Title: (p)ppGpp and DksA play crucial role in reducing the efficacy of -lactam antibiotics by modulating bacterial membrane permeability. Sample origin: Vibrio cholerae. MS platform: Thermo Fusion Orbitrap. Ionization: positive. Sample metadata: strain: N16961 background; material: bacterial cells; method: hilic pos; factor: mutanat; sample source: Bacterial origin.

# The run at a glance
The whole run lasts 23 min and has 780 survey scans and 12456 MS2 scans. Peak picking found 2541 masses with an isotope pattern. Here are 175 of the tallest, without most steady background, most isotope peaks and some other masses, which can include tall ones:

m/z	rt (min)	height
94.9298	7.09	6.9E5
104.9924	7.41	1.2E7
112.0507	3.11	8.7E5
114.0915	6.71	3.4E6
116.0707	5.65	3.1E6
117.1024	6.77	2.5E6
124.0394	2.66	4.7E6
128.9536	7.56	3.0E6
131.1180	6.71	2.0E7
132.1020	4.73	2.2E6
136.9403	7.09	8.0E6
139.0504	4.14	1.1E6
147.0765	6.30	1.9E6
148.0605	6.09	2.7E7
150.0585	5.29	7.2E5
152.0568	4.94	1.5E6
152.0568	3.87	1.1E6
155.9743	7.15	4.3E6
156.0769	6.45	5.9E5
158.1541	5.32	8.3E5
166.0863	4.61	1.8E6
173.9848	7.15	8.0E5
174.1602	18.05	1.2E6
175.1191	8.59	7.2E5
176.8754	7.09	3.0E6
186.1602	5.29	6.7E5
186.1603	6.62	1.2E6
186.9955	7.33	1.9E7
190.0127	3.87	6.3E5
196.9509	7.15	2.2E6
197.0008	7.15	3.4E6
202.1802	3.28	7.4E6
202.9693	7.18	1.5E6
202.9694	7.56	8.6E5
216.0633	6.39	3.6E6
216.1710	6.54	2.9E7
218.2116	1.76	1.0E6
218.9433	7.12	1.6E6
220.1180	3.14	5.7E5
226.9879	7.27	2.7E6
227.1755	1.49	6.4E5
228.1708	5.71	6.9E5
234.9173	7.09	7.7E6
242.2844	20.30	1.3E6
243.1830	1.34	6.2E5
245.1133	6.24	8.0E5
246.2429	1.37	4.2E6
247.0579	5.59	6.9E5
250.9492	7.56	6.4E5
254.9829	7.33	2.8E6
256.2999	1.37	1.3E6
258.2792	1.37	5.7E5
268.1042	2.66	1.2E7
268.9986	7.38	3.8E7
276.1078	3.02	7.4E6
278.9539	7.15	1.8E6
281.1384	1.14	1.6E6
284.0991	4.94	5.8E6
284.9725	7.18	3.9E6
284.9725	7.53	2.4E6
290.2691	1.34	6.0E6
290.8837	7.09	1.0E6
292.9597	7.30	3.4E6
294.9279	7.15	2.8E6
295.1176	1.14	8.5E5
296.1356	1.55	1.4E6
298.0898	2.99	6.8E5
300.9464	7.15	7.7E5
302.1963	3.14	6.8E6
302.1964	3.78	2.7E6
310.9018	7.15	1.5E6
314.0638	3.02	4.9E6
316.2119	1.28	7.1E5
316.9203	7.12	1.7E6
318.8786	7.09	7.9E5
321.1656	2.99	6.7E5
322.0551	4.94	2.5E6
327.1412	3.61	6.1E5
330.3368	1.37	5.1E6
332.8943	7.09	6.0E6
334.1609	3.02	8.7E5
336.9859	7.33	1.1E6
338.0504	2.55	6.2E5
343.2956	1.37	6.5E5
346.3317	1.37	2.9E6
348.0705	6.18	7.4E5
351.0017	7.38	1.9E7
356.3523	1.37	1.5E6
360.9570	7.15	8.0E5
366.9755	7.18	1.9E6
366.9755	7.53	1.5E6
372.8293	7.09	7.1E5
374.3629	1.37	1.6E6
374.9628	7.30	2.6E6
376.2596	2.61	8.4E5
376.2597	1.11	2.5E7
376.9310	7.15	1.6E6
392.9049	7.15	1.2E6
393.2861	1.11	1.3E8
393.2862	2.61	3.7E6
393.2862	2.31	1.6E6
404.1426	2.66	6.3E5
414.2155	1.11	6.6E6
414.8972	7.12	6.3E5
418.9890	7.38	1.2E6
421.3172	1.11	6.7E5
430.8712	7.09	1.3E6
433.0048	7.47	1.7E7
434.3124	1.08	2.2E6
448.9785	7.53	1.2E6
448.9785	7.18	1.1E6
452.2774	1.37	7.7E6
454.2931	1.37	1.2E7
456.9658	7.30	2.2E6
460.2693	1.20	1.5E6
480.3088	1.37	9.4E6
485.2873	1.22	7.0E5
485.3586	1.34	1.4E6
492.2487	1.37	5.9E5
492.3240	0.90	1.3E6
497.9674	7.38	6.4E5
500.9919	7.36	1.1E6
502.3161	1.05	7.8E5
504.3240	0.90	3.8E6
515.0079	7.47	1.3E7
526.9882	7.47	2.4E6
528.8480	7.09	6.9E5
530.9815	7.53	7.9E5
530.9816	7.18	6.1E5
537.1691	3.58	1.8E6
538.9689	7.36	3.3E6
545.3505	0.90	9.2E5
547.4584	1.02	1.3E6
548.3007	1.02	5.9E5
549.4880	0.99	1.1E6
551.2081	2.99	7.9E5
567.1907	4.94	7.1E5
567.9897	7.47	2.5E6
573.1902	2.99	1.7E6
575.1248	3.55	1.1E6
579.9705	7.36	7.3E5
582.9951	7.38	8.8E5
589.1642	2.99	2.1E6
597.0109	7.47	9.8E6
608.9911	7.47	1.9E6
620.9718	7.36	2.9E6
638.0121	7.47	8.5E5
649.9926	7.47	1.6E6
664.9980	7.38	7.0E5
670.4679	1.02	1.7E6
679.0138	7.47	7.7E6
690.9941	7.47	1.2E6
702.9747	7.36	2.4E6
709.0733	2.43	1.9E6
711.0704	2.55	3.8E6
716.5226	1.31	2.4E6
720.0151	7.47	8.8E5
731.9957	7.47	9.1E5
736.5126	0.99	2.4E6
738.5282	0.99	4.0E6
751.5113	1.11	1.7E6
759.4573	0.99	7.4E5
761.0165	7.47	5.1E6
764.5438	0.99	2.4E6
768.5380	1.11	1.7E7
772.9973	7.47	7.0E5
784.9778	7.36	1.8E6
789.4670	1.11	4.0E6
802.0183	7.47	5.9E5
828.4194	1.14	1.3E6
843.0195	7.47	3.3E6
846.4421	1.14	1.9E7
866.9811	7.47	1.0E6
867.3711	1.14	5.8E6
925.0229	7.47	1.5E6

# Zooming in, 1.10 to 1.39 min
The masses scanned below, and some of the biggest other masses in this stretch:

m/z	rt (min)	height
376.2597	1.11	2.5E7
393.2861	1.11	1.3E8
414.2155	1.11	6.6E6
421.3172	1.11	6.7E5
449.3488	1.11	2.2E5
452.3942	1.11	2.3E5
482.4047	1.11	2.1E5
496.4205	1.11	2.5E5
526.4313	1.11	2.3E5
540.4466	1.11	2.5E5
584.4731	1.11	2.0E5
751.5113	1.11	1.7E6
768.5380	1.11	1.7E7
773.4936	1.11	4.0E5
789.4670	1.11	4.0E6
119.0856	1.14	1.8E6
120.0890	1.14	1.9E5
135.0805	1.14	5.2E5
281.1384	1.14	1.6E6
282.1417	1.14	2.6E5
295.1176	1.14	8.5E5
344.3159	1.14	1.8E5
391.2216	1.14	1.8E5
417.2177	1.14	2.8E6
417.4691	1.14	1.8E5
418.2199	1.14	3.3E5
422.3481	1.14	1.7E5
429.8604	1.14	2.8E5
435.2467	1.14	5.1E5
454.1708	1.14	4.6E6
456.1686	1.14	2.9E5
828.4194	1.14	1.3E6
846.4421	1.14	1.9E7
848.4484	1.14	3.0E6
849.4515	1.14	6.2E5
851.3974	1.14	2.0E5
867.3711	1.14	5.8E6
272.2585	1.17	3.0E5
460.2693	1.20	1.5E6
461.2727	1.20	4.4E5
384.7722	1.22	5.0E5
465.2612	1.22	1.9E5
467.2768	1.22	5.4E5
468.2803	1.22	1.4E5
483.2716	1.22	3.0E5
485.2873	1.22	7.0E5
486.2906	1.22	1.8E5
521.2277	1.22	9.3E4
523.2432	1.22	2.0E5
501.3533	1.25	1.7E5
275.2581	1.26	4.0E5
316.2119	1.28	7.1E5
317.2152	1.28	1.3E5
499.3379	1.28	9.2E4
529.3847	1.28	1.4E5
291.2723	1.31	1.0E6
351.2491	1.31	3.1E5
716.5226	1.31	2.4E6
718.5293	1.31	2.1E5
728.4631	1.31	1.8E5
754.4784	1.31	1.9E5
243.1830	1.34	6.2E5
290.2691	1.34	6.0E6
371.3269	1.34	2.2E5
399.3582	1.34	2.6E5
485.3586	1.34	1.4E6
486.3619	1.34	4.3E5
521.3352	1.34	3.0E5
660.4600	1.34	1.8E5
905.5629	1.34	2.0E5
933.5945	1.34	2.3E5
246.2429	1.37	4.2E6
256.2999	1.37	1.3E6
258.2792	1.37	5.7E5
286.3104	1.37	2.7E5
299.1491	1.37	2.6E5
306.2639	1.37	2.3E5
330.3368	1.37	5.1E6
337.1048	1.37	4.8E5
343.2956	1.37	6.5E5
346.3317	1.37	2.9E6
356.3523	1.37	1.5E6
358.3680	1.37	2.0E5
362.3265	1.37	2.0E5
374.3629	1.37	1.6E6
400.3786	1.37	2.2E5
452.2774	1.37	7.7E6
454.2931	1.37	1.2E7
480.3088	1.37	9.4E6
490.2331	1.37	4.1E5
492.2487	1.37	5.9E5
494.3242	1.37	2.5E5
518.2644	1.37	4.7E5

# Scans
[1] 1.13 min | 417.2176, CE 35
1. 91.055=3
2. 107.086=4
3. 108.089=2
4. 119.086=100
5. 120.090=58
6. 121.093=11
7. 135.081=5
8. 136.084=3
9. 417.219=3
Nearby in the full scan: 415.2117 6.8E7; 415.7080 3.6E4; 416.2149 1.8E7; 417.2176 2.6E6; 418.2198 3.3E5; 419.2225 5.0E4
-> Ranked ion formulas (unconfirmed): C26H29N2O3+ 0.82. The first would be C26H28N2O3 as [M+H]+. Assuming C26H29N2O3+: assigned ions: 135.081 C9H11O+, 119.086 C9H11+, 107.086 C8H11+.

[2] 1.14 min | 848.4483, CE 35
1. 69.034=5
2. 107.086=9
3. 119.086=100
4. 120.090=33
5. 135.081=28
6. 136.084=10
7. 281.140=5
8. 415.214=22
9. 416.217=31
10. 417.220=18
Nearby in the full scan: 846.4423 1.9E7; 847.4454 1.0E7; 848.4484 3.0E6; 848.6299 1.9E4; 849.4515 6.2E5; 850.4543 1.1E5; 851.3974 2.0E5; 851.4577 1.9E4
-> No confident match or formula.

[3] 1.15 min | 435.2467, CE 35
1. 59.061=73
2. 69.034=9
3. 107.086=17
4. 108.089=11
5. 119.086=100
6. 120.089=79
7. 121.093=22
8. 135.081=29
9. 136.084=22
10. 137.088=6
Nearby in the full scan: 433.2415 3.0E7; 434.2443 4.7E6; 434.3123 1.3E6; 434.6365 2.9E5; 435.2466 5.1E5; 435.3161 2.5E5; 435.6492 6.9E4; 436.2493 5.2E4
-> No confident match or formula. The spectrum may be mixed.

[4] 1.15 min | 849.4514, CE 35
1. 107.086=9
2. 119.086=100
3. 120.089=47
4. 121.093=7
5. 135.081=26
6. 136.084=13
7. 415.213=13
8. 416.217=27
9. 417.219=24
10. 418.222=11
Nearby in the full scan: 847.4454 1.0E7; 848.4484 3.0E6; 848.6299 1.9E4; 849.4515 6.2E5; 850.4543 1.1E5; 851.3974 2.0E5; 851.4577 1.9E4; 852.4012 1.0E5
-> Not annotated.

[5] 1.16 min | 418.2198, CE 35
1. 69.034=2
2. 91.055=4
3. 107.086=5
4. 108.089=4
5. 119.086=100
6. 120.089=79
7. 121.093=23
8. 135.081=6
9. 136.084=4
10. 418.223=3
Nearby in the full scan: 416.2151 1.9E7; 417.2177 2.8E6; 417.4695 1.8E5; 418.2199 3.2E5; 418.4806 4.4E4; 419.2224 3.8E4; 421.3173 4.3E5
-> Unknown.

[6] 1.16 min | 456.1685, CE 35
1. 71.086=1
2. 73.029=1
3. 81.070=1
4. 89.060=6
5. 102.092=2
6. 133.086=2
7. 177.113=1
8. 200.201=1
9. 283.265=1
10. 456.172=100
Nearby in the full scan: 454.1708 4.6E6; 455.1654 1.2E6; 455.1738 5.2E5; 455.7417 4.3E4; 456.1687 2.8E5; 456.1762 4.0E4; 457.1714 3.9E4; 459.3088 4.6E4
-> Ranked ion formulas (unconfirmed): C21H30NO8S+ 0.54. Assuming C21H30NO8S+: assigned ions: 177.113 C8H17O4+, 133.086 C6H13O3+, 89.060 C4H9O2+, 81.070 C6H9+, 73.029 C3H5O2+, 71.086 C5H11+.

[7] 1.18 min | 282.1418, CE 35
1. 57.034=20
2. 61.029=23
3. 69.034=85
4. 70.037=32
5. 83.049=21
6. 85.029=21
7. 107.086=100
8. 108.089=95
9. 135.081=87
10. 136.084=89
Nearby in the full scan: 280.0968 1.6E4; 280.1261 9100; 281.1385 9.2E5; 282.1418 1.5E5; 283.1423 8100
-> The ion is C15H21O5+. What was isolated is the M+1 isotope of that ion.

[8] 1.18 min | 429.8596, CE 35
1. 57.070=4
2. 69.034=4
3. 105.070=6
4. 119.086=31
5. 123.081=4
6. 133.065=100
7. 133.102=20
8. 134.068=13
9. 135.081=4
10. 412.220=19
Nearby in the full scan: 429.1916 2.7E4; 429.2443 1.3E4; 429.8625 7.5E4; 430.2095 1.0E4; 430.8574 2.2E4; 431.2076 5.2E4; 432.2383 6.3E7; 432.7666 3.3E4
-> No confident match or formula.

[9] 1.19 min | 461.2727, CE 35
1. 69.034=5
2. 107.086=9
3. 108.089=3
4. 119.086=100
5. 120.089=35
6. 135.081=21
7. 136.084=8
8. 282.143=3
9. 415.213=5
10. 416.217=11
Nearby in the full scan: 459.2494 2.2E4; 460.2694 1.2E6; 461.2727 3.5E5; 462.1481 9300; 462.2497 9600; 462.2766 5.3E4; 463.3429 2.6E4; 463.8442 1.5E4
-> Precursor loses C2H7N to 416.217.

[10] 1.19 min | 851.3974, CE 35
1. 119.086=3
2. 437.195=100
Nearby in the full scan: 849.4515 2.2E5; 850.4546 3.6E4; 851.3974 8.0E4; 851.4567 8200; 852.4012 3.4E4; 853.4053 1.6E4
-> Best ion formula, uncertain: C48H60NaO12+.
Assigned peaks: 437.195 C24H30NaO6+

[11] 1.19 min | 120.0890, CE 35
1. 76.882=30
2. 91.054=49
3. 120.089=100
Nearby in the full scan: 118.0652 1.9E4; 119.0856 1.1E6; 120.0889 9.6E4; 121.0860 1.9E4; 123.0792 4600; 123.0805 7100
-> Best ion formula, uncertain: C9H11+. What was isolated is the M+1 isotope of that ion.

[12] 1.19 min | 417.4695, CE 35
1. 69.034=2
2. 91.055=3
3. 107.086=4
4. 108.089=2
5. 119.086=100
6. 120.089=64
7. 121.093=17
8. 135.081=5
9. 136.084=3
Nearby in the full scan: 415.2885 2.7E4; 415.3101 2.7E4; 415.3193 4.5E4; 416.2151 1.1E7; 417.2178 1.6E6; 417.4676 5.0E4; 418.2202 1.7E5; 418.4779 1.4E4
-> Unknown. The spectrum may be mixed.

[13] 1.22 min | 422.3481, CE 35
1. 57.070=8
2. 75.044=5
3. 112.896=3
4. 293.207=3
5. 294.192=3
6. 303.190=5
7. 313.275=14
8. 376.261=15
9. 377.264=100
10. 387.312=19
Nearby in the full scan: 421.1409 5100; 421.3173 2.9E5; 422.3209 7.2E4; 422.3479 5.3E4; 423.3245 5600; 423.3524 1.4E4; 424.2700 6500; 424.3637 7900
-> No annotation. The spectrum may be mixed.

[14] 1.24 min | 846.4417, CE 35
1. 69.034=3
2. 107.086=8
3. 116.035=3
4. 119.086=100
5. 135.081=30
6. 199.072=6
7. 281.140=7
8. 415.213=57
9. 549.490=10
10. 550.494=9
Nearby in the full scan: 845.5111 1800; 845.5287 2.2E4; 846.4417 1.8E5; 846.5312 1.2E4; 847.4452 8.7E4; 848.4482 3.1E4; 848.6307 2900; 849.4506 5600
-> Appears at about the same time as scan 10, and the two masses fit one molecule, C48H60O12, as [M+Na]+ there and [M+NH4]+ here. The ion is then C48H64NO12+.
Assigned peaks: 415.213 C24H31O6+; 281.140 C15H21O5+; 135.081 C9H11O+; 119.086 C9H11+; 107.086 C8H11+

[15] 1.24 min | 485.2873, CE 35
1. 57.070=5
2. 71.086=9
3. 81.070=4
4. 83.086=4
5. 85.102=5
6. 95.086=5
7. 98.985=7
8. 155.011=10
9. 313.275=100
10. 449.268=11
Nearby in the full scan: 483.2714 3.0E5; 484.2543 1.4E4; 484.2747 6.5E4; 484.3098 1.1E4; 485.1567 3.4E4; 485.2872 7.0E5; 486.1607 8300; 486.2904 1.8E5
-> C22H45O9P, [M+H]+: LPG 16:0 or an isomer (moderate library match). Class: lysophosphatidylglycerol.
Assigned peaks: 449.268 C22H42O7P+; 313.275 C19H37O3+; 155.011 C3H8O5P+

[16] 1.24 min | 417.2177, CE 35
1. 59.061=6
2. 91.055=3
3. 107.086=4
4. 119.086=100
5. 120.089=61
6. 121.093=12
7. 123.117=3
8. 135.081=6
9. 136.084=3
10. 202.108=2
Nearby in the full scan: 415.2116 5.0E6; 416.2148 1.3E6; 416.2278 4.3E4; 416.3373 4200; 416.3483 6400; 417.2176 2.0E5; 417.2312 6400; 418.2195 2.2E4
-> Ranked ion formulas (unconfirmed): C26H29N2O3+ 0.68. The first would be C26H28N2O3 as [M+H]+. Assuming C26H29N2O3+: fragment formulas: 135.081 C9H11O+, 119.086 C9H11+, 107.086 C8H11+, 59.061 C2H7N2+.

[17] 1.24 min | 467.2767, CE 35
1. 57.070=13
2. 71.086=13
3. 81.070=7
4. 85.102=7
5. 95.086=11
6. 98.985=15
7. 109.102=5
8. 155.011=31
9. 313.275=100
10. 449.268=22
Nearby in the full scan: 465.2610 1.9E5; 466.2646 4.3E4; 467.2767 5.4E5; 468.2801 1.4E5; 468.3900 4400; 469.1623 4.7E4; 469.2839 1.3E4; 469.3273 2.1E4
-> Elutes with scan 15, and together they fit one molecule, C22H45O9P, as [M+H]+ there and [M+H-H2O]+ here. The ion is then C22H44O8P+.
Assigned peaks: 449.268 C22H42O7P+; 313.275 C19H37O3+; 155.011 C3H8O5P+; 109.102 C8H13+; 98.985 H4O4P+; 95.086 C7H11+; 85.102 C6H13+; 81.070 C6H9+; 71.086 C5H11+; 57.070 C4H9+

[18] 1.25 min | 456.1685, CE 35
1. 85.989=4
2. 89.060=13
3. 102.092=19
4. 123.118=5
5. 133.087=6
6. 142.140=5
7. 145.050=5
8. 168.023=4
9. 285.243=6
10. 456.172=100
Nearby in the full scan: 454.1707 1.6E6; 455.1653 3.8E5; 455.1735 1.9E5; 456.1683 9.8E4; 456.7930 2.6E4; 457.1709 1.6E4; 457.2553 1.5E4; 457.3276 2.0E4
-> No confident match or formula.

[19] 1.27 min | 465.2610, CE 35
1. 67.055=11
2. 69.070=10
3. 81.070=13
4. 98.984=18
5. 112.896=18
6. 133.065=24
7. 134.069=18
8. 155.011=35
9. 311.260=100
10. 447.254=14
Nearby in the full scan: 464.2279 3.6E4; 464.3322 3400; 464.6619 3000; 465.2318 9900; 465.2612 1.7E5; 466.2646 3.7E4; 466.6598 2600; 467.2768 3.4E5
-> Probably LPG 16:1, C22H43O9P, as [M+H-H2O]+. Another ion of the same compound would help confirm this.
Assigned peaks: 447.254 C22H40O7P+; 311.260 C19H35O3+; 155.011 C3H8O5P+; 133.065 C9H9O+; 98.984 H4O4P+; 81.070 C6H9+; 69.070 C5H9+; 67.055 C5H7+

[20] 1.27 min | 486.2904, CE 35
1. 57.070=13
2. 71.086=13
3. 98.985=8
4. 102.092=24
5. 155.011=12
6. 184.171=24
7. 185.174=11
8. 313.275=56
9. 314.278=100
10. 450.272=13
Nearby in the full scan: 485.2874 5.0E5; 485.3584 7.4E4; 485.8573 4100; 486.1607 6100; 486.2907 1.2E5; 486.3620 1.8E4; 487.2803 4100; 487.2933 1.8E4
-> The ion is C22H46O9P+. What was isolated is the M+1 isotope of that ion.

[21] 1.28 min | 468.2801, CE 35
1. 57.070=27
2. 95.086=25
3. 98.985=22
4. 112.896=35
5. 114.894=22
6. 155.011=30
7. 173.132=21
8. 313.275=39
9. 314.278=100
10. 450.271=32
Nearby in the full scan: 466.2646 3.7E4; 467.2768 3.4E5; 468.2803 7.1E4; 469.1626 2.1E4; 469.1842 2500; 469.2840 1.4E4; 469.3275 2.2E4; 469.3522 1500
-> Precursor loses H2O to 450.271.

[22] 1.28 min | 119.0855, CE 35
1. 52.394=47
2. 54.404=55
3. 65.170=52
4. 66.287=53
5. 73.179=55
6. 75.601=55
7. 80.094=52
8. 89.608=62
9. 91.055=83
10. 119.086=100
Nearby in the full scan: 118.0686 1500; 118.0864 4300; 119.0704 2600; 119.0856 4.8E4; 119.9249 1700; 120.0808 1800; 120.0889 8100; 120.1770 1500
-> The ion is C9H11+. A better scan would help confirm this. Much of the strong signal is not assigned to this ion.

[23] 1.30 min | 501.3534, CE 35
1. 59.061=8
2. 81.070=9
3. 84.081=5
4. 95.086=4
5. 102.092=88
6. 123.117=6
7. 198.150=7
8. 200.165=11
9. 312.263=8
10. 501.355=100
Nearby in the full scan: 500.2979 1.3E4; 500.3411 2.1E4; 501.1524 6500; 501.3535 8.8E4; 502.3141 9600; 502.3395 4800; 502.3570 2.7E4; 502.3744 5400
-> Ranked ion formulas (unconfirmed): C26H49N2O7+ 0.62. Assuming C26H49N2O7+: assigned product ions: 200.165 C11H22NO2+, 198.150 C11H20NO2+, 123.117 C9H15+, 102.092 C5H12NO+, 95.086 C7H11+, 84.081 C5H10N+, 81.070 C6H9+, 59.061 C2H7N2+.

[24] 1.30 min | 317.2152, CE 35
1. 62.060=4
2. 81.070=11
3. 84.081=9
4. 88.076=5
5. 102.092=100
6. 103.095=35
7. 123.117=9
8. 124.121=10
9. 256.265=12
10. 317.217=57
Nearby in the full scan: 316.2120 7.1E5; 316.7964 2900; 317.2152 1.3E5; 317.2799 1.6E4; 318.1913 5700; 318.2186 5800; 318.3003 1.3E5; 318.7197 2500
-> Tentatively COC(=O)CCC(=O)OCCN1C(C)(C)CC(O)CC1(C)C or a related isomer (C16H29NO5, [M+H]+). What was isolated is the M+1 isotope of that ion.

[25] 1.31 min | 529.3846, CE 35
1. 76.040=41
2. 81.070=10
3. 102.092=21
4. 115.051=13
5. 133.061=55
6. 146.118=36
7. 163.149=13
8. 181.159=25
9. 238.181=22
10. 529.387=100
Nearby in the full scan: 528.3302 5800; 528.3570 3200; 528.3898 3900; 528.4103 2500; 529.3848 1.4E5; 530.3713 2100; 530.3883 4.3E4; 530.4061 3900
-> Ion C28H53N2O7+, likely [M+H]+ of C28H52N2O7; structure open. A better scan would help confirm this.
Assigned peaks: 529.387 precursor; 238.181 C14H24NO2+; 181.159 C12H21O+; 163.149 C12H19+; 146.118 C7H16NO2+; 133.061 C4H9N2O3+; 115.051 C4H7N2O2+; 102.092 C5H12NO+; 81.070 C6H9+; 76.040 C2H6NO2+

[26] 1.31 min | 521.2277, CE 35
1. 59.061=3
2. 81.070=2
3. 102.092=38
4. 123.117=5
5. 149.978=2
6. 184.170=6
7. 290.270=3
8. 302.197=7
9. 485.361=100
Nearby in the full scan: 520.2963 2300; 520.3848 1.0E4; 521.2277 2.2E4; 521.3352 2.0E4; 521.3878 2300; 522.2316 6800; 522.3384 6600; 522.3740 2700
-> The ion is C22H43KO9P+. Another ion of the same compound would help confirm this. Much of the strong signal is not assigned to this ion. The spectrum may be mixed.

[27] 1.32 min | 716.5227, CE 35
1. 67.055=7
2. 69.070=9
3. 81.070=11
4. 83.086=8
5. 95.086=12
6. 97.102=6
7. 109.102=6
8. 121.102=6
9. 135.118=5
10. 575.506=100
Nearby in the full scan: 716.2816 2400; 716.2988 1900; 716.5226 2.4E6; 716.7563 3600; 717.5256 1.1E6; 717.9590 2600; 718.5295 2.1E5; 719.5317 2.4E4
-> Lipid: PE 34:2 (C39H74NO8P, [M+H]+).
Assigned peaks: 575.506 C37H67O4+; 135.118 C10H15+; 121.102 C9H13+; 109.102 C8H13+; 97.102 C7H13+; 95.086 C7H11+; 83.086 C6H11+; 81.070 C6H9+; 69.070 C5H9+; 67.055 C5H7+

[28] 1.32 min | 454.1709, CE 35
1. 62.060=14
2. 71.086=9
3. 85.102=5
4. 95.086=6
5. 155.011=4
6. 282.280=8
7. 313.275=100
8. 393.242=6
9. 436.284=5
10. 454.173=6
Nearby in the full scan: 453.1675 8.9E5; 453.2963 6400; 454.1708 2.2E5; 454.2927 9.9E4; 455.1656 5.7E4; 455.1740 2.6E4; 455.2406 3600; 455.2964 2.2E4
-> Best ion formula, uncertain: C24H30KO6+. What was isolated is the M+1 isotope of that ion.

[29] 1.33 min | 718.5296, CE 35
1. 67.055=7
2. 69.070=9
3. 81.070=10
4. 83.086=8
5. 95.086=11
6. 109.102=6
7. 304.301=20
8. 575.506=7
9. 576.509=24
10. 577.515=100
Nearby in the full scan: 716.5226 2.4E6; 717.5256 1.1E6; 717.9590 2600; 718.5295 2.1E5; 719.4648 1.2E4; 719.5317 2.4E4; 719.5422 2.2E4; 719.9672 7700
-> A weak lead: PE 34:2, C39H74NO8P, [M+H]+. What was isolated is the M+2 isotope of that ion.

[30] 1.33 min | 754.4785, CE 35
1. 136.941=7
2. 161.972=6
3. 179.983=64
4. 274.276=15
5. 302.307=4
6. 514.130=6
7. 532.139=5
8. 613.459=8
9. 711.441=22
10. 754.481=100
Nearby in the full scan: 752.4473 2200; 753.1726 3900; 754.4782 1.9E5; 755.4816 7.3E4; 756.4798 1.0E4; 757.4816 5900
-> Elutes with scan 27, and the two masses fit one molecule, C39H74NO8P, as [M+H]+ there and [M+K]+ here. A weak lead: PE 34:2, C39H74NO8P, [M+K]+. Another ion of the same compound would help confirm this.
Assigned peaks: 754.481 precursor; 711.441 C37H69KO8P+; 302.307 C18H40NO2+; 274.276 C16H36NO2+; 179.983 C2H8KNO4P+; 161.972 C2H6KNO3P+

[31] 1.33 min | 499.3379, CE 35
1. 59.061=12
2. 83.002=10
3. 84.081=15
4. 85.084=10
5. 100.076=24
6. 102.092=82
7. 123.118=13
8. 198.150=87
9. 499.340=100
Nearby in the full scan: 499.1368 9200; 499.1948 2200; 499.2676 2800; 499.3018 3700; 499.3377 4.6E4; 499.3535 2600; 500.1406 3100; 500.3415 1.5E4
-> Ranked ion formulas (unconfirmed): C26H47N2O7+ 0.83. Assuming C26H47N2O7+: peaks explained: 198.150 C11H20NO2+, 123.118 C9H15+, 102.092 C5H12NO+, 100.076 C5H10NO+, 84.081 C5H10N+, 59.061 C2H7N2+.

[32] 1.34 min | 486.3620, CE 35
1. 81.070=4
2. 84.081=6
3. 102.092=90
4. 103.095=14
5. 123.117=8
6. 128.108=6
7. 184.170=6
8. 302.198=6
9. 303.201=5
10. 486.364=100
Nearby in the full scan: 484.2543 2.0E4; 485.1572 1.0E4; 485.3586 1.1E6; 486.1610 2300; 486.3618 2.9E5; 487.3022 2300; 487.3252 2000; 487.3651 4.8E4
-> Tentatively CC1(C)CC(OC(=O)CCC(=O)OC2CC(C)(C)N(CCO)C(C)(C)C2)CC(C)(C)N1CCO (C26H48N2O6, [M+H]+). What was isolated is the M+1 isotope of that ion.

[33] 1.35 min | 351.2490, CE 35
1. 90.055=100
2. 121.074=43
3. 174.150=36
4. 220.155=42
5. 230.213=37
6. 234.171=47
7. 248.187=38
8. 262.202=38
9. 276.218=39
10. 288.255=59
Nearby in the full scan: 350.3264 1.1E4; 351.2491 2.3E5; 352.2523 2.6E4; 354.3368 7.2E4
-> Precursor loses C2H5NO2 to 276.218. Ranked ion formulas (unconfirmed): C16H35N2O6+ 0.67. Assuming C16H35N2O6+: peaks explained: 276.218 C14H30NO4+, 262.202 C13H28NO4+, 248.187 C12H26NO4+, 234.171 C11H24NO4+, 230.213 C13H28NO2+, 220.155 C10H22NO4+, 174.150 C9H20NO2+, 90.055 C3H8NO2+.

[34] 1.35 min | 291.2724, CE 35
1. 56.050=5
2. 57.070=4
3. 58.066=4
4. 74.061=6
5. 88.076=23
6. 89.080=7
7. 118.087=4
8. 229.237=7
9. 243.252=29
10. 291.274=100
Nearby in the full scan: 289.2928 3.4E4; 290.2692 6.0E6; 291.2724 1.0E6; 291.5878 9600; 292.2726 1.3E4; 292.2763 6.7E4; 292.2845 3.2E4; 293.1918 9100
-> The ion is C16H36NO3+. Class: Organonitrogen compounds. What was isolated is the M+1 isotope of that ion.

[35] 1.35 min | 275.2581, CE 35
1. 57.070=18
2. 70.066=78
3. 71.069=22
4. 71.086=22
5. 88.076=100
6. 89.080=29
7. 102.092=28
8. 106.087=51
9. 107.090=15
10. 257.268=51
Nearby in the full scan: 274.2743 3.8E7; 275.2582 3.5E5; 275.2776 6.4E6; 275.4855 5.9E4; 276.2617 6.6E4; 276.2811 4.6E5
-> No annotation. The spectrum may be mixed.

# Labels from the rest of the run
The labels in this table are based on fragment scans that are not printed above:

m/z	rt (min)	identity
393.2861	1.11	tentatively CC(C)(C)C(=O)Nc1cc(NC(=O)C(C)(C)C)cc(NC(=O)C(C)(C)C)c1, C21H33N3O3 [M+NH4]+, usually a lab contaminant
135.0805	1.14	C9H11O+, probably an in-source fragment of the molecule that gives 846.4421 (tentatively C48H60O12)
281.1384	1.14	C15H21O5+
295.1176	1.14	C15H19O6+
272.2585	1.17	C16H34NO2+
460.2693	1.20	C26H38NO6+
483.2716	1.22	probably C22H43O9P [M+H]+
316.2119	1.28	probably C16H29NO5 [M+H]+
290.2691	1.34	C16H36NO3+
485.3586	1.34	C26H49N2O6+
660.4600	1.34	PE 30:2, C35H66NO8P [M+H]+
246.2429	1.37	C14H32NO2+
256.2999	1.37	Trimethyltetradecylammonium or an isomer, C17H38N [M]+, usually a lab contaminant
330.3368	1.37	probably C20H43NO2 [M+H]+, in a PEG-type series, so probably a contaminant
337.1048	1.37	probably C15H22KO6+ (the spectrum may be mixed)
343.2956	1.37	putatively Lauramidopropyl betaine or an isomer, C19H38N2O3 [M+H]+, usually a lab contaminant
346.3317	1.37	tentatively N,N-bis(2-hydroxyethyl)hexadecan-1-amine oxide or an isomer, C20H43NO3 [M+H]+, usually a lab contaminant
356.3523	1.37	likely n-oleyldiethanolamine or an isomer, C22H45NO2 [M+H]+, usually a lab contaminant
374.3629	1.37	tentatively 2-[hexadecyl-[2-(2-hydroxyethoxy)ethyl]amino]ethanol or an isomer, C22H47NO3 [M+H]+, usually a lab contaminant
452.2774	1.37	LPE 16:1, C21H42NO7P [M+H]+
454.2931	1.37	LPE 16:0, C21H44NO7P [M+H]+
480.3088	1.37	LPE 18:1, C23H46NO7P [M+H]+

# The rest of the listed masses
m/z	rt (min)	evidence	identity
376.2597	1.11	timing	probably [M+H]+ of the molecule that gives 393.2861 (C21H33N3O3), usually a lab contaminant
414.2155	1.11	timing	probably [M+K]+ of the molecule that gives 393.2861 (C21H33N3O3), usually a lab contaminant
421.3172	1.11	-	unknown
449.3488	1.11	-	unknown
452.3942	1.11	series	likely a PEG-type polymer or detergent, in a series with steps of C2H4O
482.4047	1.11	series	likely a PEG-type polymer or detergent, in a series with steps of C2H4O
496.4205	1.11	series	likely a PEG-type polymer or detergent, in a series with steps of C2H4O
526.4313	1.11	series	likely a PEG-type polymer or detergent, in a series with steps of C2H4O
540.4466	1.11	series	likely a PEG-type polymer or detergent, in a series with steps of C2H4O
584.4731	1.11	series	likely a PEG-type polymer or detergent, in a series with steps of C2H4O
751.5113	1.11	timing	probably [2M+H]+ of the molecule that gives 393.2861 (C21H33N3O3), usually a lab contaminant
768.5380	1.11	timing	probably [2M+NH4]+ of the molecule that gives 393.2861 (C21H33N3O3), usually a lab contaminant
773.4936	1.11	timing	probably [2M+Na]+ of the molecule that gives 393.2861 (C21H33N3O3), usually a lab contaminant
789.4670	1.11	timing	probably [2M+K]+ of the molecule that gives 393.2861 (C21H33N3O3), usually a lab contaminant
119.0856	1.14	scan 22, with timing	C9H11+, probably an in-source fragment of the molecule that gives 846.4421 (tentatively C48H60O12)
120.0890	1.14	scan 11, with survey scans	probably an isotope peak of 119.0856
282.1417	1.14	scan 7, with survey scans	probably an isotope peak of 281.1384
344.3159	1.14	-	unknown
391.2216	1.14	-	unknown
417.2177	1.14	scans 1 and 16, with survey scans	probably an isotope peak of 415.2118
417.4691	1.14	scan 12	unknown
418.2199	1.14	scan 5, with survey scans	probably an isotope peak of 415.2118
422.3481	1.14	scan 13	unknown
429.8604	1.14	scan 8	unknown
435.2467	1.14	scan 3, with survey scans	probably an isotope peak of 432.2382
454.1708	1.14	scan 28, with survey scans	probably an isotope peak of 453.1675
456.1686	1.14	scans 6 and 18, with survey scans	probably an isotope peak of 453.1675
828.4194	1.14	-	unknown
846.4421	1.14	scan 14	tentatively C48H64NO12+, which with 851.3974, 867.3711, 119.0856 and 135.0805 fits [M+NH4]+ of C48H60O12
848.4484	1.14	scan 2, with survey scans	probably an isotope peak of 846.4421
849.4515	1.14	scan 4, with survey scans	probably an isotope peak of 846.4421
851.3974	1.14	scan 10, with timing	probably [M+Na]+ of the molecule that gives 846.4421 (tentatively C48H60O12)
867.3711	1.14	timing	probably [M+K]+ of the molecule that gives 846.4421 (tentatively C48H60O12)
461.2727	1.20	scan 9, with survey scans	probably an isotope peak of 460.2693
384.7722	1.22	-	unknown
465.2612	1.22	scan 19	likely LPG 16:1, C22H43O9P [M+H-H2O]+
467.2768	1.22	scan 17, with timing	probably [M+H-H2O]+ of the molecule that gives 485.2873 (tentatively LPG 16:0 or an isomer)
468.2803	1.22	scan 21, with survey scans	probably an isotope peak of 467.2768
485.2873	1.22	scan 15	tentatively LPG 16:0 or an isomer, C22H45O9P [M+H]+
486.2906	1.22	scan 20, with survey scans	probably an isotope peak of 485.2873
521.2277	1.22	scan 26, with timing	probably [M+K]+ of the molecule that gives 483.2716 (C22H43O9P)
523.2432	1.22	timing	probably [M+K]+ of the molecule that gives 485.2873 (tentatively LPG 16:0 or an isomer)
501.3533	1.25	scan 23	unknown
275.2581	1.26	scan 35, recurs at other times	unknown (perhaps background, or a peak's tail)
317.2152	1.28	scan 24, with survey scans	probably an isotope peak of 316.2119
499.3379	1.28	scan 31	unknown
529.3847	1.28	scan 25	probably C28H52N2O7 [M+H]+
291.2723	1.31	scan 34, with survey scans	probably an isotope peak of 290.2691
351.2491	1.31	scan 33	unknown
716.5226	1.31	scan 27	PE 34:2, C39H74NO8P [M+H]+
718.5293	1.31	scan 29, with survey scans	probably an isotope peak of 716.5226
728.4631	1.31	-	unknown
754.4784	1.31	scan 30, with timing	probably [M+K]+ of the molecule that gives 716.5226 (PE 34:2)
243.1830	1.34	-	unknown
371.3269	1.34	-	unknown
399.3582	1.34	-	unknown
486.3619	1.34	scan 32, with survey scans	probably an isotope peak of 485.3586
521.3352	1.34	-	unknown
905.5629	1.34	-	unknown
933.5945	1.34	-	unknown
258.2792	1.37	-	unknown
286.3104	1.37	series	likely a PEG-type polymer or detergent, in a series with steps of C2H4O
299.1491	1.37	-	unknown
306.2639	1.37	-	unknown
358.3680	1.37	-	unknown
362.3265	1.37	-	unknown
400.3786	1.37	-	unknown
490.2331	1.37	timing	probably [M+K]+ of the molecule that gives 452.2774 (LPE 16:1)
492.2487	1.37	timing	probably [M+K]+ of the molecule that gives 454.2931 (LPE 16:0)
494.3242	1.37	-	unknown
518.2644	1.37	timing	probably [M+K]+ of the molecule that gives 480.3088 (LPE 18:1)

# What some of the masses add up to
- At 1.11 min, 7 masses probably come from one molecule, tentatively CC(C)(C)C(=O)Nc1cc(NC(=O)C(C)(C)C)cc(NC(=O)C(C)(C)C)c1 (C21H33N3O3), usually a lab contaminant: 393.2861 [M+NH4]+, 376.2597 [M+H]+, 414.2155 [M+K]+, 751.5113 [2M+H]+, 773.4936 [2M+Na]+, 768.5380 [2M+NH4]+ and 789.4670 [2M+K]+.
- At 1.14 min, 5 masses probably come from one molecule, C48H60O12: 846.4421 [M+NH4]+, 851.3974 [M+Na]+, 867.3711 [M+K]+, 119.0856 fragment and 135.0805 fragment.
- At 1.22 min, 3 masses probably come from one molecule, tentatively LPG 16:0 or an isomer (C22H45O9P): 485.2873 [M+H]+, 523.2432 [M+K]+ and 467.2768 [M+H-H2O]+.
- At 1.22 min, 2 masses probably come from one molecule, C22H43O9P: 483.2716 [M+H]+ and 521.2277 [M+K]+.
- At 1.31 min, 2 masses probably come from one molecule, PE 34:2 (C39H74NO8P): 716.5226 [M+H]+ and 754.4784 [M+K]+.
- At 1.37 min, 2 masses probably come from one molecule, LPE 16:0 (C21H44NO7P): 454.2931 [M+H]+ and 492.2487 [M+K]+.
- At 1.37 min, 2 masses probably come from one molecule, LPE 18:1 (C23H46NO7P): 480.3088 [M+H]+ and 518.2644 [M+K]+.
- At 1.37 min, 2 masses probably come from one molecule, LPE 16:1 (C21H42NO7P): 452.2774 [M+H]+ and 490.2331 [M+K]+.